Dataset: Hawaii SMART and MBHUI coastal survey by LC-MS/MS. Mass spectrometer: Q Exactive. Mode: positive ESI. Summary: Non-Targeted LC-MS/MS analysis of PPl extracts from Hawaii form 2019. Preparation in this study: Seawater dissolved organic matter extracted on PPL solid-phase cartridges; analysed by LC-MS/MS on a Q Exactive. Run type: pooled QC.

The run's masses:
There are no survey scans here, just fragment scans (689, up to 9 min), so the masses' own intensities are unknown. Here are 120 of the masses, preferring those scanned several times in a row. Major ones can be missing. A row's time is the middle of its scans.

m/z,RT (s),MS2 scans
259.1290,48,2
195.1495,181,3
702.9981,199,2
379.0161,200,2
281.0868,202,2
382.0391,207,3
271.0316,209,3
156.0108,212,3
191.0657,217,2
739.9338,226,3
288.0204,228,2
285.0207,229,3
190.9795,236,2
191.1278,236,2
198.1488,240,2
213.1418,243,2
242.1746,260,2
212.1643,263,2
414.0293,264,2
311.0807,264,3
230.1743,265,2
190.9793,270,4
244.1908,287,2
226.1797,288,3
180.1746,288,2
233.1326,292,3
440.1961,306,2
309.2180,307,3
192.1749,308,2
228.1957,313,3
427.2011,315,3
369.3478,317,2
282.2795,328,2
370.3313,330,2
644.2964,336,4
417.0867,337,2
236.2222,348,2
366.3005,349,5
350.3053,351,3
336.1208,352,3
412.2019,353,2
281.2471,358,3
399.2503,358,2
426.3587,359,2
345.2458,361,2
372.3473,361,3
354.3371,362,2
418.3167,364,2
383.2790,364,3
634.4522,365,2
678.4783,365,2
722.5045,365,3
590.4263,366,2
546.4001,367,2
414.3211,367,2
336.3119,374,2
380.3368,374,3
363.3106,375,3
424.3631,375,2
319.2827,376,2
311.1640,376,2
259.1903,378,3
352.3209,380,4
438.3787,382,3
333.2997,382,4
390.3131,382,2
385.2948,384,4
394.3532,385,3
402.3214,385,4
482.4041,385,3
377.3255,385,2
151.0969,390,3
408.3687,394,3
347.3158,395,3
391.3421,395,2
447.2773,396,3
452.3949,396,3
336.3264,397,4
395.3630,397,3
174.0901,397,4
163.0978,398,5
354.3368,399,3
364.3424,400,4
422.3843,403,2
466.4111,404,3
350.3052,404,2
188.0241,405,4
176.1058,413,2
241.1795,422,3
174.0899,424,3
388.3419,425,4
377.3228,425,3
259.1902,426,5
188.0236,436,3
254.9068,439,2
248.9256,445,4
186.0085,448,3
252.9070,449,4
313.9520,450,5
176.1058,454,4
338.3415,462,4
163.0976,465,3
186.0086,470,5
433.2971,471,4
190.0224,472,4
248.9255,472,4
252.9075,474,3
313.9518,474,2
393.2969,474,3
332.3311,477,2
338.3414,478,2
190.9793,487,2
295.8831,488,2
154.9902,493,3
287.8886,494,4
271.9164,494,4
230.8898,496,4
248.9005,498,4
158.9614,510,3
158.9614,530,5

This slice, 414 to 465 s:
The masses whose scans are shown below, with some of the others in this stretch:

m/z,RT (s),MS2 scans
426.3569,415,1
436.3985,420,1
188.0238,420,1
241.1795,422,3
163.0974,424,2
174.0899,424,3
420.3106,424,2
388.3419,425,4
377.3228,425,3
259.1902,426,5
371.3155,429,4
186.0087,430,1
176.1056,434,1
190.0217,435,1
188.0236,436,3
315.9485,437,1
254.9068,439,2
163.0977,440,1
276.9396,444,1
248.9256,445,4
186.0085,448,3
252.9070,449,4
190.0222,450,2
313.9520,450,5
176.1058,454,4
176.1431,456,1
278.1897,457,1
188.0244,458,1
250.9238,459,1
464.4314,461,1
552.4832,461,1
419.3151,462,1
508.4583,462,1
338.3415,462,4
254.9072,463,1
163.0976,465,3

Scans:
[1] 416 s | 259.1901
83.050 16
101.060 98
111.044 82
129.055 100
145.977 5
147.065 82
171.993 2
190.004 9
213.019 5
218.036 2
Likely Mono(2-ethylhexyl) adipate, CCCCC(CC)COC(=O)CCCCC(=O)O or a close isomer (C14H26O4, [M+H]+). (p = 0.81). Likely class: Fatty Acyls.
Peak assignments: 147.065 C6H11O4+; 129.055 C6H9O3+; 111.044 C6H7O2+; 101.060 C5H9O2+; 83.050 C5H7O+
Chance of each structure for C14H26O4 [M+H]+: Mono(2-ethylhexyl) adipate, CCCCC(CC)COC(=O)CCCCC(=O)O, p=0.40; Diisobutyl adipate, CC(C)COC(=O)CCCCC(=O)OCC(C)C, p=0.04; other, p=0.56

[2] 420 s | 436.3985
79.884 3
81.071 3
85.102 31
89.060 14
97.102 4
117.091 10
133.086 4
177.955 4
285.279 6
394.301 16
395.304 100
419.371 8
Fragments with one fitting formula: 117.091 C6H13O2+, 89.060 C4H9O2+, 85.102 C6H13+.

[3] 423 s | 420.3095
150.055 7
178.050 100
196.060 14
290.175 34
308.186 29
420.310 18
Likely formula C25H41NO4 ([M+H]+, ion C25H42NO4+). (p = 0.98).
Peak assignments: 420.310 C25H42NO4+ (precursor); 308.186 C17H26NO4+; 290.175 C17H24NO3+; 196.060 C9H10NO4+; 178.050 C9H8NO3+; 150.055 C8H8NO2+
Chance of each structure for C25H41NO4 [M+H]+: dioctyl 2,6-dimethylpyridine-3,5-dicarboxylate, CCCCCCCCOC(=O)c1cc(C(=O)OCCCCCCCC)c(C)nc1C, p=0.48; CCCCC(CC)COC(=O)c1cc(C(=O)OCC(CC)CCCC)c(C)nc1C (in silico), p=0.05; other, p=0.47

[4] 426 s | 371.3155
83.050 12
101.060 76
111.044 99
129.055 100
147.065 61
Likely formula C22H42O4 ([M+H]+, ion C22H43O4+). (p = 0.98). Likely class: Fatty Acyls.
Peak assignments: 147.065 C6H11O4+; 129.055 C6H9O3+; 111.044 C6H7O2+; 101.060 C5H9O2+; 83.050 C5H7O+

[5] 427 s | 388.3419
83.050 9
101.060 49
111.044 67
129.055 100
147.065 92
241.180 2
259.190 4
Ion formula C22H46NO4+; adduct and structure open. (p = 1.00).
Peak assignments: 147.065 C6H11O4+; 129.055 C6H9O3+; 111.044 C6H7O2+; 101.060 C5H9O2+; 83.050 C5H7O+

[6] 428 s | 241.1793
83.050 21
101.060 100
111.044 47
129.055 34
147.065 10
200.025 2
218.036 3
This mass peaks at the same time as that of scan 1, and the two masses fit one molecule, C14H26O4, as [M+H]+ there and [M+H-H2O]+ here. Going by this scan only: [M+H-H2O]+ of C14H26O4; best candidate, uncertain: dibutyladipate, CCCCOC(=O)CCCCC(=O)OCCCC. (p = 0.52).
Peak assignments: 129.055 C6H9O3+; 111.044 C6H7O2+; 101.060 C5H9O2+; 83.050 C5H7O+
Chance of each structure for C14H26O4 [M+H-H2O]+: dibutyladipate, CCCCOC(=O)CCCCC(=O)OCCCC, p=0.52; Diisobutyl adipate, CC(C)COC(=O)CCCCC(=O)OCC(C)C, p=0.10; 6-octoxy-6-oxohexanoic acid, CCCCCCCCOC(=O)CCCCC(=O)O, p=0.05; Mono(2-ethylhexyl) adipate, CCCCC(CC)COC(=O)CCCCC(=O)O, p=0.05; other, p=0.28

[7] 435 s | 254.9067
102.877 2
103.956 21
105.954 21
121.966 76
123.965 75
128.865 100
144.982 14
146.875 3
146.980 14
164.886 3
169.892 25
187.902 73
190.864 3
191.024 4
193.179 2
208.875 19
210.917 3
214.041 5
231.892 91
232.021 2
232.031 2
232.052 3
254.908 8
Likely inorganic or metal-containing ion. (p = 0.80)

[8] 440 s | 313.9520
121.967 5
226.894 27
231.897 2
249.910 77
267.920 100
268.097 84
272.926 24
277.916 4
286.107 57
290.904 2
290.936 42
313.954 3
Likely inorganic or metal-containing ion. (p = 0.80)

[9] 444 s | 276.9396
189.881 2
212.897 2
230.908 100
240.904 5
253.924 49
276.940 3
Likely inorganic or metal-containing ion. (p = 0.80)

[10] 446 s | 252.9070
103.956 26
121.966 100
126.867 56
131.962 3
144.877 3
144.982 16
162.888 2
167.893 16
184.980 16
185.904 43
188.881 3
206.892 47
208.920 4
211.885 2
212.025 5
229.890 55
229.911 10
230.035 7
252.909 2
Likely inorganic or metal-containing ion. (p = 0.80)

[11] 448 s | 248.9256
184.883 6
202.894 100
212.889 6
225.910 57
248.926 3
Likely inorganic or metal-containing ion. (p = 0.80)

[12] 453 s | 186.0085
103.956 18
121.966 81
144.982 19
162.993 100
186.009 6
Likely inorganic or metal-containing ion. (p = 0.80)

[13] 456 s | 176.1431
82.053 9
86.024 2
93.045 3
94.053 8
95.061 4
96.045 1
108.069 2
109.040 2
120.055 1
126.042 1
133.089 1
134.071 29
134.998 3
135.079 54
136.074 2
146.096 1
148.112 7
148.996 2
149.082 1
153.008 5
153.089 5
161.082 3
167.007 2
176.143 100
Ion formula probably C12H18N+. The call may need more than this one scan.

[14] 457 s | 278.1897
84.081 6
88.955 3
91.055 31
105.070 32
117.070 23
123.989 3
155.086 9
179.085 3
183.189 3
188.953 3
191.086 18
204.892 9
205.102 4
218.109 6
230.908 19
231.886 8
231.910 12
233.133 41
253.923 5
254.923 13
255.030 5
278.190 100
Ion formula C20H24N+; adduct and structure open. (p = 1.00).
Peak assignments: 278.190 C20H24N+ (precursor); 233.133 C18H17+; 218.109 C17H14+•; 205.102 C16H13+; 191.086 C15H11+; 179.085 C14H11+; 155.086 C12H11+; 117.070 C9H9+; 105.070 C8H9+; 91.055 C7H7+; 84.081 C5H10N+

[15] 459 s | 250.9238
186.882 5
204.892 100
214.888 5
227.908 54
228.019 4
Likely inorganic or metal-containing ion. (p = 0.80)

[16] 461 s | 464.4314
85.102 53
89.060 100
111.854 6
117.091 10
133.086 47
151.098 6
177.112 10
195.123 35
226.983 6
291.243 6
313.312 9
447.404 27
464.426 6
[M+NH4]+ of C26H54O5; a weak lead is 2-[2-[2-(2-octadecoxyethoxy)ethoxy]ethoxy]ethanol, CCCCCCCCCCCCCCCCCCOCCOCCOCCOCCO or something close to it. (p = 0.68).
Peak assignments: 447.404 C26H55O5+; 195.123 C8H19O5+; 151.098 C6H15O4+; 117.091 C6H13O2+; 85.102 C6H13+

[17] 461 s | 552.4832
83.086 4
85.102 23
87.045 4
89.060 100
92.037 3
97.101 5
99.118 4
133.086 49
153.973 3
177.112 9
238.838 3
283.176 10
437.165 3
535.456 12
[M+NH4]+ of C30H62O7; a weak lead is CCCCCCCCCCCCCCCCCCOCCOCCOCCOCCOCCOCCO or something close to it. (p = 0.64).
Peak assignments: 283.176 C12H27O7+; 99.118 C7H15+; 97.101 C7H13+; 87.045 C4H7O2+; 85.102 C6H13+; 83.086 C6H11+

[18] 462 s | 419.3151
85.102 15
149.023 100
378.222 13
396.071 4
Likely formula C26H42O4 ([M+H]+, ion C26H43O4+). (p = 0.95).
Peak assignments: 149.023 C8H5O3+; 85.102 C6H13+

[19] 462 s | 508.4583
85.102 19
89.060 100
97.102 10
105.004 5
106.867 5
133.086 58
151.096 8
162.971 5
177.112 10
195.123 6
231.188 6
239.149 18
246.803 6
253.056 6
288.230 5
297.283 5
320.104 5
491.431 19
[M+NH4]+ of C28H58O6; a weak lead is 2-[2-[2-[2-(2-octadecoxyethoxy)ethoxy]ethoxy]ethoxy]ethanol, CCCCCCCCCCCCCCCCCCOCCOCCOCCOCCOCCO or something close to it. (p = 0.58).
Peak assignments: 491.431 C28H59O6+; 239.149 C10H23O6+; 195.123 C8H19O5+; 151.096 C6H15O4+; 97.102 C7H13+; 85.102 C6H13+

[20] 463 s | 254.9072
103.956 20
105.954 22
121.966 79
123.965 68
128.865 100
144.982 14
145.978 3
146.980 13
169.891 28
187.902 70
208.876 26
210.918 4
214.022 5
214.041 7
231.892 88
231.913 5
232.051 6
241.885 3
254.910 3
Likely inorganic or metal-containing ion. (p = 0.80)

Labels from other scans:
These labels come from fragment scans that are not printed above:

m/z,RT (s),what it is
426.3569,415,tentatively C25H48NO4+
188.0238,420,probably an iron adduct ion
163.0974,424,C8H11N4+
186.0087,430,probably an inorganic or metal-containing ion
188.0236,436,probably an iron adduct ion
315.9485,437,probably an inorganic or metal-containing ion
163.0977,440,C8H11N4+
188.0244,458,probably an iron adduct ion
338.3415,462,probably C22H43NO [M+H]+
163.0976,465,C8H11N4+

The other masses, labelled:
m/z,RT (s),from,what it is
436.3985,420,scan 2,no label
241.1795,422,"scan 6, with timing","tentatively dibutyladipate, C14H26O4 [M+H-H2O]+, usually a lab contaminant, though it may just be [M+H-H2O]+ of the molecule that gives 259.1902 (likely Mono(2-ethylhexyl) adipate or an isomer), usually a lab contaminant"
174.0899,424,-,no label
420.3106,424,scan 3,probably C25H41NO4 [M+H]+
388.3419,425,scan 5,C22H46NO4+
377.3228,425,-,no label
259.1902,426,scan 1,"likely Mono(2-ethylhexyl) adipate or an isomer, C14H26O4 [M+H]+, usually a lab contaminant"
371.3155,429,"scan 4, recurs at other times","probably C22H42O4 [M+H]+ (perhaps background, or a peak's tail)"
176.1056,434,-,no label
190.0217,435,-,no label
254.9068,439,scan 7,probably an inorganic or metal-containing ion
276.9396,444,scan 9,probably an inorganic or metal-containing ion
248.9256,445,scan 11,probably an inorganic or metal-containing ion
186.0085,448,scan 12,probably an inorganic or metal-containing ion
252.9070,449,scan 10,probably an inorganic or metal-containing ion
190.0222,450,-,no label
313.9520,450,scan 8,probably an inorganic or metal-containing ion
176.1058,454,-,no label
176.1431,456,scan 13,tentatively C12H18N+
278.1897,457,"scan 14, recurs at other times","C20H24N+ (perhaps background, or a peak's tail)"
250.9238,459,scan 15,probably an inorganic or metal-containing ion
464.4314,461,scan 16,"tentatively 2-[2-[2-(2-octadecoxyethoxy)ethoxy]ethoxy]ethanol or an isomer, C26H54O5 [M+NH4]+, usually a lab contaminant"
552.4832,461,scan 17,"tentatively CCCCCCCCCCCCCCCCCCOCCOCCOCCOCCOCCOCCO or an isomer, C30H62O7 [M+NH4]+, usually a lab contaminant"
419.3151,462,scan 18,probably C26H42O4 [M+H]+
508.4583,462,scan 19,"tentatively 2-[2-[2-[2-(2-octadecoxyethoxy)ethoxy]ethoxy]ethoxy]ethanol or an isomer, C28H58O6 [M+NH4]+, usually a lab contaminant"
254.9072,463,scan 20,probably an inorganic or metal-containing ion